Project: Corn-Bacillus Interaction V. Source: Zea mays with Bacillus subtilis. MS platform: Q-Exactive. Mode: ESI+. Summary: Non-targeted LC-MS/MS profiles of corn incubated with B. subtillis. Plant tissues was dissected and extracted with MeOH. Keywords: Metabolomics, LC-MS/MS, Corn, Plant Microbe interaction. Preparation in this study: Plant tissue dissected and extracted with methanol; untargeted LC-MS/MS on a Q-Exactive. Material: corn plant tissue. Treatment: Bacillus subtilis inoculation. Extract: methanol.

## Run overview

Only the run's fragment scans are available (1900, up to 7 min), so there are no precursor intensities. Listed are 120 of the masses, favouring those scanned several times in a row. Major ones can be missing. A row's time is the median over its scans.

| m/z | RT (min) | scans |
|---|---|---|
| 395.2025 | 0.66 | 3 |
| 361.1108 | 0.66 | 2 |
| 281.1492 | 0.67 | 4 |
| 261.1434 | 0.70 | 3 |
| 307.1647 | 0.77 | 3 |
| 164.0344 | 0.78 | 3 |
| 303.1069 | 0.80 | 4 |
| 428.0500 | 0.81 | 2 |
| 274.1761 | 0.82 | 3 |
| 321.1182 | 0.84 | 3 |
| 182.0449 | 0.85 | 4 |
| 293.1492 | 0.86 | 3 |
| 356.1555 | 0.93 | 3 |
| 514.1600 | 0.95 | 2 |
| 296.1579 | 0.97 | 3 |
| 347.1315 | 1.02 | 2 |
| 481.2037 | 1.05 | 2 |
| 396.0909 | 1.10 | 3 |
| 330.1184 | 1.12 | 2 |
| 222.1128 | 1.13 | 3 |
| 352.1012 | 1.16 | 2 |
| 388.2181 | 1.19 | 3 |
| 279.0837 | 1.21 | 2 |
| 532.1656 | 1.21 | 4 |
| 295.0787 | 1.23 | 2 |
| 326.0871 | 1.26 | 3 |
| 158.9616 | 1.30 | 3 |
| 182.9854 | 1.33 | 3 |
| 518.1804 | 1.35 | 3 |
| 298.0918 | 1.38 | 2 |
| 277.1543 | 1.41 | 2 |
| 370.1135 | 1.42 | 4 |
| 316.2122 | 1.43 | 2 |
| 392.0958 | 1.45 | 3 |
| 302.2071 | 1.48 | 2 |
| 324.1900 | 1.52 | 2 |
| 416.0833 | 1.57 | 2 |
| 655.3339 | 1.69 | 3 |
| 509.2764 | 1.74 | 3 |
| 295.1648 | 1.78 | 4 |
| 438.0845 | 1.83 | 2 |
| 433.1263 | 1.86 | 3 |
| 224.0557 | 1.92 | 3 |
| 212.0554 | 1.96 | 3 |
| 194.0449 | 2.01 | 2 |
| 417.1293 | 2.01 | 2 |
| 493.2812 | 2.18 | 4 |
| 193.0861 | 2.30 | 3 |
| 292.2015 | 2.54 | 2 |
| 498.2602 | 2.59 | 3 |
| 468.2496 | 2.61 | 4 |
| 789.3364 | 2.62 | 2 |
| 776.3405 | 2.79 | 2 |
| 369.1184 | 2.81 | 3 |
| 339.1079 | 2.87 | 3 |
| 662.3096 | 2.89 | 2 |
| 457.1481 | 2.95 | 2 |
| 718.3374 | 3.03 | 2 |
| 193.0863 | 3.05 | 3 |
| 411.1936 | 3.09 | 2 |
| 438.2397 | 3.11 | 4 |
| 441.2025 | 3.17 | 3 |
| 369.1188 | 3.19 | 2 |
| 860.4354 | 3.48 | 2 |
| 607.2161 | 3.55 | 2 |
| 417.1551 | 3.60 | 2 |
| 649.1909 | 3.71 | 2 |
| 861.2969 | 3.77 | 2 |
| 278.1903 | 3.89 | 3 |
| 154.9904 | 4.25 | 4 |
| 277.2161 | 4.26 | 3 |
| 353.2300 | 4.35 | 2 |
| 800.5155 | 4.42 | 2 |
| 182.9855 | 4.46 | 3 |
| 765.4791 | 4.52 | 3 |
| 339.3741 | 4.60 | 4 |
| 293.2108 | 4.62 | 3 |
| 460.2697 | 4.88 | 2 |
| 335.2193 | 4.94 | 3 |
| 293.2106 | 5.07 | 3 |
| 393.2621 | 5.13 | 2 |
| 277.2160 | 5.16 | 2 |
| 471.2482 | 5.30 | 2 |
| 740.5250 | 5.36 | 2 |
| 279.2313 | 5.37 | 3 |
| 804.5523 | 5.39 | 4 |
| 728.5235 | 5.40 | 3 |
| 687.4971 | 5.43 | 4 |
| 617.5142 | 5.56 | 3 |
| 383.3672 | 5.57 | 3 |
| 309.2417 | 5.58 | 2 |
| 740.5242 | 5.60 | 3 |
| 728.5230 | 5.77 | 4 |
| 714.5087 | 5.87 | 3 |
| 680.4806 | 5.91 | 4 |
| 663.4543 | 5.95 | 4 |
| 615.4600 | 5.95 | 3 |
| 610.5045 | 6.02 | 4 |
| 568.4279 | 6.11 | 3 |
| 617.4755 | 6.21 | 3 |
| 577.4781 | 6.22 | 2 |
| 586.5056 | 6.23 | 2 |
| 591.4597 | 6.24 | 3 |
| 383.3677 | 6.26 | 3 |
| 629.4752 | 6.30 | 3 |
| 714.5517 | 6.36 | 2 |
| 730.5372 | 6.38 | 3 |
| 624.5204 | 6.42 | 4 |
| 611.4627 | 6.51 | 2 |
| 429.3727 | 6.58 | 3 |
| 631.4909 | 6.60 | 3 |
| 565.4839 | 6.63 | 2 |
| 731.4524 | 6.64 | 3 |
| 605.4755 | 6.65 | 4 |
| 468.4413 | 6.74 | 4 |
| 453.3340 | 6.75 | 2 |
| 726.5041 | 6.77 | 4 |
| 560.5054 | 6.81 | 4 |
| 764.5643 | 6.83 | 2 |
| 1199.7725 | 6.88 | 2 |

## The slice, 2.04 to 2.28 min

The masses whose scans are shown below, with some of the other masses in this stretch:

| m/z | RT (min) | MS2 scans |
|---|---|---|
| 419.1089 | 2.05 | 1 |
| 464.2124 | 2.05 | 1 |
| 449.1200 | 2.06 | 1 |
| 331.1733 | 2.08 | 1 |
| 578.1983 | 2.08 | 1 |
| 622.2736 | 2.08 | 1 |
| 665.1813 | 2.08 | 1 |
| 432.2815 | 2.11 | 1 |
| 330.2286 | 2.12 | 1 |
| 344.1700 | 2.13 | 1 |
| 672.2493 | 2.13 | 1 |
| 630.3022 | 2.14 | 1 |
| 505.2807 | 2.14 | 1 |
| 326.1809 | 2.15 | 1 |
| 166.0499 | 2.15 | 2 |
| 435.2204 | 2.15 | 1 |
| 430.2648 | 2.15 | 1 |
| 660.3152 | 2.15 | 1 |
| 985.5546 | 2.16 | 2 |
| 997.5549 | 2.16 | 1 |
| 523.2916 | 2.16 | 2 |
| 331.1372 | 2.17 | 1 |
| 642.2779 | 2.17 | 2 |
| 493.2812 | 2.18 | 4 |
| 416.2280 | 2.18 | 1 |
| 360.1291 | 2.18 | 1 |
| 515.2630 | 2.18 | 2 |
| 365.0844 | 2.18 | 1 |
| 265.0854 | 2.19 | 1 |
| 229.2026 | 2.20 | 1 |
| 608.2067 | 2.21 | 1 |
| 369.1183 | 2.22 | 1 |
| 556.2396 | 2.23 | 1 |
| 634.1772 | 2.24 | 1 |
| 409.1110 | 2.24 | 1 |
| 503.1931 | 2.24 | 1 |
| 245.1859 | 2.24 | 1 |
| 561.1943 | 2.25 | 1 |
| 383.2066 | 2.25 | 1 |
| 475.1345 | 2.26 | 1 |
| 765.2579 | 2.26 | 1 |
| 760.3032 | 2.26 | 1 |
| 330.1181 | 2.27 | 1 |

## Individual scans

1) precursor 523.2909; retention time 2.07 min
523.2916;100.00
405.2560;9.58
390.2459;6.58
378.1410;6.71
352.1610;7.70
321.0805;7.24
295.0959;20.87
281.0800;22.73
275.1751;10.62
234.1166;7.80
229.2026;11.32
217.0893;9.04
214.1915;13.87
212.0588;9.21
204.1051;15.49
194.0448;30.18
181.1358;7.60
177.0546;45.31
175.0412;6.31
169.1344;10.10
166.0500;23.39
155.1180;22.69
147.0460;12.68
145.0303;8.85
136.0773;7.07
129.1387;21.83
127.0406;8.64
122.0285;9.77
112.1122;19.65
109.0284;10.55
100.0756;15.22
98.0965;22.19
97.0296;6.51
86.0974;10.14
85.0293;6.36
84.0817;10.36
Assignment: Likely formula C29H38N4O5 ([M+H]+, ion C29H39N4O5+). This scan alone may not settle the call.
Structure candidates for C29H38N4O5 [M+H]+, most likely first: Ephedradine B, COc1cc(C2Oc3ccc4cc3C2C(=O)N2CCCCNCCCNC4CC(O)=NCCC2)ccc1O 0.08; COc1cc2cc3c1OC(c1ccc(O)cc1)C3C(=O)N1CCCCNCCCNC2CC(=O)NCCC1 0.04; COc1ccc(C2Oc3c(O)cc4cc3C2C(=O)N2CCCCNCCCNC4CC(=O)NCCC2)cc1 (in silico) 0.04; other 0.84
Peak formulas, by exact mass: 523.2916 C29H39N4O5+ precursor; 405.2560 C26H33N2O2+; 295.0959 C18H15O4+; 281.0800 C17H13O4+; 275.1751 C16H23N2O2+; 234.1166 C16H14N2+•; 229.2026 C11H25N4O+; 217.0893 C16H11N+•; 214.1915 C11H24N3O+; 212.0588 C12H8N2O2+•; 194.0448 C9H8NO4+; 177.0546 C10H9O3+; 169.1344 C9H17N2O+; 166.0500 C8H8NO3+; 155.1180 C8H15N2O+; 129.1387 C7H17N2+; 112.1122 C7H14N+; 109.0284 C6H5O2+; 100.0756 C5H10NO+; 98.0965 C6H12N+; 86.0974 C5H12N+; 85.0293 C4H5O2+; 84.0817 C5H10N+

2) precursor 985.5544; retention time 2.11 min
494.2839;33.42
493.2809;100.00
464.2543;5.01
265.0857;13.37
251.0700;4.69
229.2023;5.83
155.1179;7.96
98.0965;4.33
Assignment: Tentative composition C56H73N8O8+.
Peak formulas, by exact mass: 251.0700 C16H11O3+; 229.2023 C11H25N4O+; 155.1179 C8H15N2O+; 98.0965 C6H12N+

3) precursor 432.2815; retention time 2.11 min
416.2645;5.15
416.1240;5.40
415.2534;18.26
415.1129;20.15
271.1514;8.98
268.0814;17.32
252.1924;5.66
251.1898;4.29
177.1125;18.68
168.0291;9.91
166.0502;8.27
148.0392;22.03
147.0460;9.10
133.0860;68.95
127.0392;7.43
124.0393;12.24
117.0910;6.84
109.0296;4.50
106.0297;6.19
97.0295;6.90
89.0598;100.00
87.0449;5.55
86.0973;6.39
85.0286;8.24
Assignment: Tentative composition C18H42NO10+. Another ion of the same compound would help confirm this.
Peak formulas, by exact mass: 415.2534 C18H39O10+ loss of NH3; 177.1125 C8H17O4+; 168.0291 C7H6NO4+; 166.0502 C8H8NO3+; 133.0860 C6H13O3+; 127.0392 C6H7O3+; 117.0910 C6H13O2+; 89.0598 C4H9O2+; 87.0449 C4H7O2+; 85.0286 C4H5O2+

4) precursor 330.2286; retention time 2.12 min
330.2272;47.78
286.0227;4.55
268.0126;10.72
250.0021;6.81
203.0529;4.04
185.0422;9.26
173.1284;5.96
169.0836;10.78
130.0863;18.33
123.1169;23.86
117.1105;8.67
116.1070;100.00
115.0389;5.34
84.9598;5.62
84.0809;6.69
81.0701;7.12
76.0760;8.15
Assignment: Likely formula C17H31NO5 ([M+H]+, ion C17H32NO5+).
Structure candidates for C17H31NO5 [M+H]+, most likely first: COCCN1C(C)(C)CC(OC(=O)CCCC(=O)O)CC1(C)C (in silico) 0.09; COCCN1C(C)(C)CC(OC(=O)CCC(=O)OC)CC1(C)C (in silico) 0.06; other 0.85
Peak formulas, by exact mass: 330.2272 C17H32NO5+ precursor; 130.0863 C6H12NO2+; 123.1169 C9H15+; 116.1070 C6H14NO+; 115.0389 C5H7O3+; 84.0809 C5H10N+; 81.0701 C6H9+; 76.0760 C3H10NO+

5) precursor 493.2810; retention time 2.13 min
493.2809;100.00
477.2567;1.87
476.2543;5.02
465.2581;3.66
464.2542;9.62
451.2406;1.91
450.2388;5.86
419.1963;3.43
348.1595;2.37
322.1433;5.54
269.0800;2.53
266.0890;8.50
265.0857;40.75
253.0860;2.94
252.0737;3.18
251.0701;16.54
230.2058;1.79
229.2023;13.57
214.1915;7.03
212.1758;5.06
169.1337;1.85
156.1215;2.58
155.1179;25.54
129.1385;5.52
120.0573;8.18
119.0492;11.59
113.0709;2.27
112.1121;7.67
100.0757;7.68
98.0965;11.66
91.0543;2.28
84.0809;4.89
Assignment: [M+H]+ of C28H36N4O4; a weak lead is O=C1C2c3cc(ccc3OC2c2ccc(O)cc2)C2CC(O)=NCCCN1CCCCNCCCN2 or something close to it.
Structure candidates for C28H36N4O4 [M+H]+, most likely first: O=C1C2c3cc(ccc3OC2c2ccc(O)cc2)C2CC(O)=NCCCN1CCCCNCCCN2 0.35; O=C1CC2NCCCNCCCCN(CCCN1)C(=O)C=Cc1ccc(O)c(c1)Oc1ccc2cc1 0.12; O=C1CC2NCCCNCCCCN(CCCN1)C(=O)C1c3c(cccc32)OC1c1ccc(O)cc1 0.11; O=C1CC2NCCCCNCCCN(CCCN1)C(=O)C1c3cc2ccc3OC1c1ccc(O)cc1 0.06; other 0.36
Peak formulas, by exact mass: 493.2809 C28H37N4O4+ precursor; 476.2543 C28H34N3O4+ loss of NH3; 464.2542 C27H34N3O4+ loss of CH3N; 450.2388 C26H32N3O4+ loss of C2H5N; 419.1963 C25H27N2O4+ loss of C3H10N2; 348.1595 C22H22NO3+; 322.1433 C20H20NO3+; 269.0800 C16H13O4+; 265.0857 C17H13O3+; 253.0860 C16H13O3+; 251.0701 C16H11O3+; 229.2023 C11H25N4O+; 214.1915 C11H24N3O+; 212.1758 C11H22N3O+; 169.1337 C9H17N2O+; 155.1179 C8H15N2O+; 129.1385 C7H17N2+; 120.0573 C8H8O+•; 119.0492 C8H7O+; 113.0709 C5H9N2O+; 112.1121 C7H14N+; 100.0757 C5H10NO+; 98.0965 C6H12N+; 91.0543 C7H7+; 84.0809 C5H10N+

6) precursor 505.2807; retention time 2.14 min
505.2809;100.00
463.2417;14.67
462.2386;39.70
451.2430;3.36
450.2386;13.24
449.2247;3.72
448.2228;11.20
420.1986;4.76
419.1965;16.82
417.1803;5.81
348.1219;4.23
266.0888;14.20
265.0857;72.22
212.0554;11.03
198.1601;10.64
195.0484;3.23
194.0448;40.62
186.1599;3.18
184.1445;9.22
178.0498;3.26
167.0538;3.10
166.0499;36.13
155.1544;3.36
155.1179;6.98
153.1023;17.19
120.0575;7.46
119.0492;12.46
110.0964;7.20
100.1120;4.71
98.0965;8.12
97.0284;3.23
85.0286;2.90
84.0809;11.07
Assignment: Tentative composition C29H37N4O4+.
Peak formulas, by exact mass: 505.2809 C29H37N4O4+ precursor; 462.2386 C27H32N3O4+ loss of C2H5N; 450.2386 C26H32N3O4+ loss of C3H5N; 448.2228 C26H30N3O4+ loss of C3H7N; 419.1965 C25H27N2O4+ loss of C4H10N2; 417.1803 C25H25N2O4+ loss of C4H12N2; 265.0857 C17H13O3+; 198.1601 C10H20N3O+; 194.0448 C9H8NO4+; 186.1599 C9H20N3O+; 184.1445 C9H18N3O+; 178.0498 C9H8NO3+; 166.0499 C8H8NO3+; 155.1544 C9H19N2+; 155.1179 C8H15N2O+; 153.1023 C8H13N2O+; 120.0575 C8H8O+•; 119.0492 C8H7O+; 110.0964 C7H12N+; 100.1120 C6H14N+; 98.0965 C6H12N+; 97.0284 C5H5O2+; 85.0286 C4H5O2+; 84.0809 C5H10N+

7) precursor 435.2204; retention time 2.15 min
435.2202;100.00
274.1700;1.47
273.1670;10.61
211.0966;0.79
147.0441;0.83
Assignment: Tentative composition C18H36NaO10+.
Peak formulas, by exact mass: 435.2202 C18H36NaO10+ precursor; 273.1670 C12H26NaO5+; 211.0966 C11H15O4+; 147.0441 C9H7O2+

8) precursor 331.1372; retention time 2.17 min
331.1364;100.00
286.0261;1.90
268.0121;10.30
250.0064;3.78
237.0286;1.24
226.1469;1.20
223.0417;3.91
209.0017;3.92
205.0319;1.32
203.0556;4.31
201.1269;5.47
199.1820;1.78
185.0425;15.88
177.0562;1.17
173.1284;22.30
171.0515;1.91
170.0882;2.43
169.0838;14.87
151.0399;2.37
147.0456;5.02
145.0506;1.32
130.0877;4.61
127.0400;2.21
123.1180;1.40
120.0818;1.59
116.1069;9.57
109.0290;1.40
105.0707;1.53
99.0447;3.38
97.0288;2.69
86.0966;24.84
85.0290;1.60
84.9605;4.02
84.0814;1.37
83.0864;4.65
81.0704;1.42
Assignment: Neutral losses: C6H10O5 to 169.0838. By mass alone: 127.0400 C6H7O3+, 120.0818 C8H10N+, 109.0290 C6H5O2+, 105.0707 C8H9+, 99.0447 C5H7O2+, 97.0288 C5H5O2+, 86.0966 C5H12N+, 85.0290 C4H5O2+, 84.0814 C5H10N+, 83.0864 C6H11+, 81.0704 C6H9+. Often a marker: 86.0966 (leucine or isoleucine immonium); isomers are possible.

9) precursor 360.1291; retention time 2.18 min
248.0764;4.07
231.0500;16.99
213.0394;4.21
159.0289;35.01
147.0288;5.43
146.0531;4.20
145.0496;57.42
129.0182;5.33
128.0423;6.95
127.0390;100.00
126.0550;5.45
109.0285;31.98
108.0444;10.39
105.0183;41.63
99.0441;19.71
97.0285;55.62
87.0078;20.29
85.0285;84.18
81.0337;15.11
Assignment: Likely O=C(O)CC(=O)OCC1OC(Oc2ccccc2)C(O)C(O)C1O or a close isomer (C15H18O9, [M+NH4]+).
Peak formulas, by exact mass: 248.0764 C9H14NO7+; 231.0500 C9H11O7+; 213.0394 C9H9O6+; 159.0289 C6H7O5+; 147.0288 C5H7O5+; 145.0496 C6H9O4+; 129.0182 C5H5O4+; 127.0390 C6H7O3+; 109.0285 C6H5O2+; 105.0183 C3H5O4+; 99.0441 C5H7O2+; 97.0285 C5H5O2+; 87.0078 C3H3O3+; 85.0285 C4H5O2+; 81.0337 C5H5O+

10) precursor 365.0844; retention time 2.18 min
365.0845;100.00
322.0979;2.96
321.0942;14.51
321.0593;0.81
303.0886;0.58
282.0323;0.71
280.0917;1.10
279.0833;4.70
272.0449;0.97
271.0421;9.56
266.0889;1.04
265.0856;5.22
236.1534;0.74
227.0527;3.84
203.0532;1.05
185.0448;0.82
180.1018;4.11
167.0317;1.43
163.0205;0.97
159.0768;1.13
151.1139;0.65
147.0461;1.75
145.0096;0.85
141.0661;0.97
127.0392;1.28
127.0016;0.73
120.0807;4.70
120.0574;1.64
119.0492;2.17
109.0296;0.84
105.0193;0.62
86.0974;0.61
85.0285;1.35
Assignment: Comes out with scan 9, and together they fit one molecule, C15H18O9, as [M+NH4]+ there and [M+Na]+ here. Without that clue: Neutral losses: CO2 to 321.0942, C3H2O3 to 279.0833. By mass alone: 141.0661 C6H9N2O2+, 127.0392 C6H7O3+, 120.0807 C8H10N+, 85.0285 C4H5O2+. Often a marker: 120.0807 (phenylalanine immonium); isomers are possible.

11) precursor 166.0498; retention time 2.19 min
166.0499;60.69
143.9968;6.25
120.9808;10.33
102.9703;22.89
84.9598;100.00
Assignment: Likely calcium adduct ion: CaC2H12N3O3+.

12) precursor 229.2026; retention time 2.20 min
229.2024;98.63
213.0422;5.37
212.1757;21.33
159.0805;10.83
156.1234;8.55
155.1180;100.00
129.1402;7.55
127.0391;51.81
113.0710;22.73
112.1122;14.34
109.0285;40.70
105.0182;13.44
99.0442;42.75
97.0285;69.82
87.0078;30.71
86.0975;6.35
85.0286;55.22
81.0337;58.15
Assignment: Composition C11H25N4O+; not identified further. This scan alone may not settle the call.

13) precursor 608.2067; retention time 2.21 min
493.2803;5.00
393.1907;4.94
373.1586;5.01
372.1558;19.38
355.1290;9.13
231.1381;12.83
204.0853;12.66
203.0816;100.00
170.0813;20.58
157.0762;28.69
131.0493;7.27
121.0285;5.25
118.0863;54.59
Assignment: By mass alone: 157.0762 C10H9N2+, 118.0863 C5H12NO2+.

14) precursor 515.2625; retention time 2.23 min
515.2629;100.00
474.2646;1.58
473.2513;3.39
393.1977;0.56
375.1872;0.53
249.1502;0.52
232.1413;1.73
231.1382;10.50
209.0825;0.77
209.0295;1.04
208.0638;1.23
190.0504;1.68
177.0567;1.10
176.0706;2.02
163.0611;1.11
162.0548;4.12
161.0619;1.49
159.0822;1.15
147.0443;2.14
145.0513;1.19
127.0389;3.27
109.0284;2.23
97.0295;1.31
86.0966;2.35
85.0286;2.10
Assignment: Appears at about the same time as scan 5, and the two masses fit one molecule, C28H36N4O4, as [M+H]+ there and [M+Na]+ here. Without that clue: Neutral losses: C2H2O to 473.2513. By mass alone: 86.0966 C5H12N+, 85.0286 C4H5O2+. Often a marker: 86.0966 (leucine or isoleucine immonium); isomers are possible.

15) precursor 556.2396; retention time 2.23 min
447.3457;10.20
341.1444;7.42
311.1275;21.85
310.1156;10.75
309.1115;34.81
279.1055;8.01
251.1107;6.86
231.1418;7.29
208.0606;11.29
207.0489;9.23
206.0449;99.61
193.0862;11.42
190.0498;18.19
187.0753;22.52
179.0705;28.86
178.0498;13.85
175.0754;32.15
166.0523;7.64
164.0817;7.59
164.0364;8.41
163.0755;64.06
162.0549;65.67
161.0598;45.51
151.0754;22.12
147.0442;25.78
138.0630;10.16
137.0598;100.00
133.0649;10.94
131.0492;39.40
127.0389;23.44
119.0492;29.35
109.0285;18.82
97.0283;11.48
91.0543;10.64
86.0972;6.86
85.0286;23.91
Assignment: Tentative composition C26H38NO12+.
Peak formulas, by exact mass: 341.1444 C13H25O10+; 208.0606 C10H10NO4+; 206.0449 C10H8NO4+; 193.0862 C11H13O3+; 190.0498 C10H8NO3+; 187.0753 C12H11O2+; 179.0705 C10H11O3+; 178.0498 C9H8NO3+; 175.0754 C11H11O2+; 163.0755 C10H11O2+; 162.0549 C9H8NO2+; 161.0598 C10H9O2+; 151.0754 C9H11O2+; 147.0442 C9H7O2+; 137.0598 C8H9O2+; 133.0649 C9H9O+; 131.0492 C9H7O+; 127.0389 C6H7O3+; 119.0492 C8H7O+; 109.0285 C6H5O2+; 97.0283 C5H5O2+; 91.0543 C7H7+; 85.0286 C4H5O2+

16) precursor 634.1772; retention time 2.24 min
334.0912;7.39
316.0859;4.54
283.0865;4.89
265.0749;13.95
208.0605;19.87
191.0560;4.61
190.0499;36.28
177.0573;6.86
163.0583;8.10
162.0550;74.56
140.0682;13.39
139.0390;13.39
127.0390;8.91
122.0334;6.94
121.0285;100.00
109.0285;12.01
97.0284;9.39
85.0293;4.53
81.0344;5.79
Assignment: Tentative composition C29H32NO15+. This scan alone may not settle the call.
Peak formulas, by exact mass: 334.0912 C16H16NO7+; 316.0859 C9H18NO11+; 265.0749 C16H11NO3+•; 208.0605 C10H10NO4+; 190.0499 C10H8NO3+; 162.0550 C9H8NO2+; 139.0390 C7H7O3+; 127.0390 C6H7O3+; 121.0285 C7H5O2+; 109.0285 C6H5O2+; 97.0284 C5H5O2+; 85.0293 C4H5O2+; 81.0344 C5H5O+

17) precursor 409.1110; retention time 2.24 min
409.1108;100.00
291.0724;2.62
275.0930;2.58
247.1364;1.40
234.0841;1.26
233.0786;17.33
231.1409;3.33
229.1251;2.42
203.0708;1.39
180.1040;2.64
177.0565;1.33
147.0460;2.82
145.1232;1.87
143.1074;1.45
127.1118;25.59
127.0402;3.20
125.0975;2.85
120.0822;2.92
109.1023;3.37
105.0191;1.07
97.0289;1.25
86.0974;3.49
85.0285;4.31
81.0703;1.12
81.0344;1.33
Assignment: Neutral losses: C6H8O6 to 233.0786. By mass alone: 145.1232 C8H17O2+, 143.1074 C8H15O2+, 86.0974 C5H12N+, 85.0285 C4H5O2+, 81.0344 C5H5O+.

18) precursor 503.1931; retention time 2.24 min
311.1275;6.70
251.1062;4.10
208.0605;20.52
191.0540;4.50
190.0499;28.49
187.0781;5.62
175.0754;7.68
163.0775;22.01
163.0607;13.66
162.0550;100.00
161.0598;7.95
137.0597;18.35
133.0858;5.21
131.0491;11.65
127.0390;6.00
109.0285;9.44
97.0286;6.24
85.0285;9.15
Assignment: Tentative composition C26H31O10+. This scan alone may not settle the call. Much of the strong signal is not assigned to this ion.

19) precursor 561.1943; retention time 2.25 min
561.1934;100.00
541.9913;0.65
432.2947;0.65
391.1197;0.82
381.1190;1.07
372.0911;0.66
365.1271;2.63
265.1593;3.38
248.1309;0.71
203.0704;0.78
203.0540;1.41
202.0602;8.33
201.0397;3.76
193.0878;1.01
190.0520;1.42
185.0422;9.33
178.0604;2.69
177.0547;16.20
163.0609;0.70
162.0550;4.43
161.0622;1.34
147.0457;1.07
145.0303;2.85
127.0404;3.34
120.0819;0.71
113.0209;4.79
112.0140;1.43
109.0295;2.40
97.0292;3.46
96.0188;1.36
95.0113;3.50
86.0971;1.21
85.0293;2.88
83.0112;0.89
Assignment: [M+Na]+ of C26H34O12; a weak lead is COc1cc(C(O)C(COC2OC(CO)C(O)C(O)C2O)Oc2ccc(C=CCO)cc2OC)ccc1O or something close to it.
Peak formulas, by exact mass: 561.1934 C26H34NaO12+ precursor; 381.1190 C18H21O9+; 265.1593 C19H21O+; 203.0704 C12H11O3+; 203.0540 C8H11O6+; 202.0602 C10H11NaO3+•; 201.0397 C8H9O6+; 185.0422 C6H10NaO5+; 177.0547 C10H9O3+; 113.0209 C3H6NaO3+; 97.0292 C5H5O2+; 95.0113 C3H4NaO2+; 85.0293 C4H5O2+; 83.0112 C2H4NaO2+

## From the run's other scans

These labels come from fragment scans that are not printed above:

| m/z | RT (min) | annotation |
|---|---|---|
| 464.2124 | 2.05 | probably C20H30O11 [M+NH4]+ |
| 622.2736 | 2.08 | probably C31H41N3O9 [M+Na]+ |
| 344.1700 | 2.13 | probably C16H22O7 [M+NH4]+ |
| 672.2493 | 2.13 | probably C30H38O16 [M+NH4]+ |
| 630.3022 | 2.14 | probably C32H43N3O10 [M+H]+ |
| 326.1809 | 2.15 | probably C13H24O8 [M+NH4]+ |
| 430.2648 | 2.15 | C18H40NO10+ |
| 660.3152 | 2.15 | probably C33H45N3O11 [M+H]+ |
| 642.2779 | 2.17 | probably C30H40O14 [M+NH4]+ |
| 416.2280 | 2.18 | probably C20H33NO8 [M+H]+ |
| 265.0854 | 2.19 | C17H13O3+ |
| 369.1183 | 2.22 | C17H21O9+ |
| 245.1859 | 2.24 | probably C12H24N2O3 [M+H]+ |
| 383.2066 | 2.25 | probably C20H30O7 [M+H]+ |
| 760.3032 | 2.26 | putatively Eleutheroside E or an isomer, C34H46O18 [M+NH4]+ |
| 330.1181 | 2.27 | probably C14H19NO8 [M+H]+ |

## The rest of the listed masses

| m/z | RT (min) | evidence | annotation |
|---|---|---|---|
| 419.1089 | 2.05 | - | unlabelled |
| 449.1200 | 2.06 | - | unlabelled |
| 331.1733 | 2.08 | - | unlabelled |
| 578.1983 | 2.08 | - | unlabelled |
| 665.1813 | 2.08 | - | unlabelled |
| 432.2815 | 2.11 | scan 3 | tentatively C18H42NO10+ |
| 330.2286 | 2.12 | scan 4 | probably C17H31NO5 [M+H]+ |
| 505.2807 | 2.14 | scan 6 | tentatively C29H37N4O4+ |
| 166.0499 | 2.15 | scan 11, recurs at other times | probably a calcium adduct ion (perhaps background, or a peak's tail) |
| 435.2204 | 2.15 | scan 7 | tentatively C18H36NaO10+ |
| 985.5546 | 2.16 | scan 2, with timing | probably [2M+H]+ of the molecule that gives 493.2812 (C28H36N4O4) |
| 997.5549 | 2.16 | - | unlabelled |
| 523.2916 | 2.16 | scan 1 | probably C29H38N4O5 [M+H]+ |
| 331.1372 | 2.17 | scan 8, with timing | probably [M+Na]+ of the molecule that gives 326.1809 (C13H24O8) |
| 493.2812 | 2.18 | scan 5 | tentatively O=C1C2c3cc(ccc3OC2c2ccc(O)cc2)C2CC(O)=NCCCN1CCCCNCCCN2 or an isomer, C28H36N4O4 [M+H]+ |
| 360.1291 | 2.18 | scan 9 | likely O=C(O)CC(=O)OCC1OC(Oc2ccccc2)C(O)C(O)C1O or an isomer, C15H18O9 [M+NH4]+ |
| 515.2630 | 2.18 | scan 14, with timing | probably [M+Na]+ of the molecule that gives 493.2812 (C28H36N4O4) |
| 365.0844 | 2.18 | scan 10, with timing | probably [M+Na]+ of the molecule that gives 360.1291 (likely O=C(O)CC(=O)OCC1OC(Oc2ccccc2)C(O)C(O)C1O or an isomer) |
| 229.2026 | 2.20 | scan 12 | probably C11H25N4O+ |
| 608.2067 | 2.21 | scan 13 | unlabelled |
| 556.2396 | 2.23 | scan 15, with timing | probably [M+NH4]+ of the molecule that gives 561.1943 (C26H34O12) |
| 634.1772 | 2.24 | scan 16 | tentatively C29H32NO15+ |
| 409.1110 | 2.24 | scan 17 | unlabelled |
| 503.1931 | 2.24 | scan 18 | tentatively C26H31O10+ (the spectrum may be mixed) |
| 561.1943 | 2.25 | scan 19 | tentatively COc1cc(C(O)C(COC2OC(CO)C(O)C(O)C2O)Oc2ccc(C=CCO)cc2OC)ccc1O or an isomer, C26H34O12 [M+Na]+ |
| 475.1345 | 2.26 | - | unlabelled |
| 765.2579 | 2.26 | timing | probably [M+Na]+ of the molecule that gives 760.3032 (putatively Eleutheroside E or an isomer) |

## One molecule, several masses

- At 2.15 min, 2 masses probably come from one molecule, C13H24O8: 326.1809 [M+NH4]+ and 331.1372 [M+Na]+.
- At 2.18 min, 3 masses probably come from one molecule, tentatively O=C1C2c3cc(ccc3OC2c2ccc(O)cc2)C2CC(O)=NCCCN1CCCCNCCCN2 or an isomer (C28H36N4O4): 493.2812 [M+H]+, 515.2630 [M+Na]+ and 985.5546 [2M+H]+.
- At 2.18 min, 2 masses probably come from one molecule, likely O=C(O)CC(=O)OCC1OC(Oc2ccccc2)C(O)C(O)C1O or an isomer (C15H18O9): 360.1291 [M+NH4]+ and 365.0844 [M+Na]+.
- At 2.25 min, 2 masses probably come from one molecule, tentatively COc1cc(C(O)C(COC2OC(CO)C(O)C(O)C2O)Oc2ccc(C=CCO)cc2OC)ccc1O or an isomer (C26H34O12): 561.1943 [M+Na]+ and 556.2396 [M+NH4]+.
- At 2.26 min, 2 masses probably come from one molecule, putatively Eleutheroside E or an isomer (C34H46O18): 760.3032 [M+NH4]+ and 765.2579 [M+Na]+.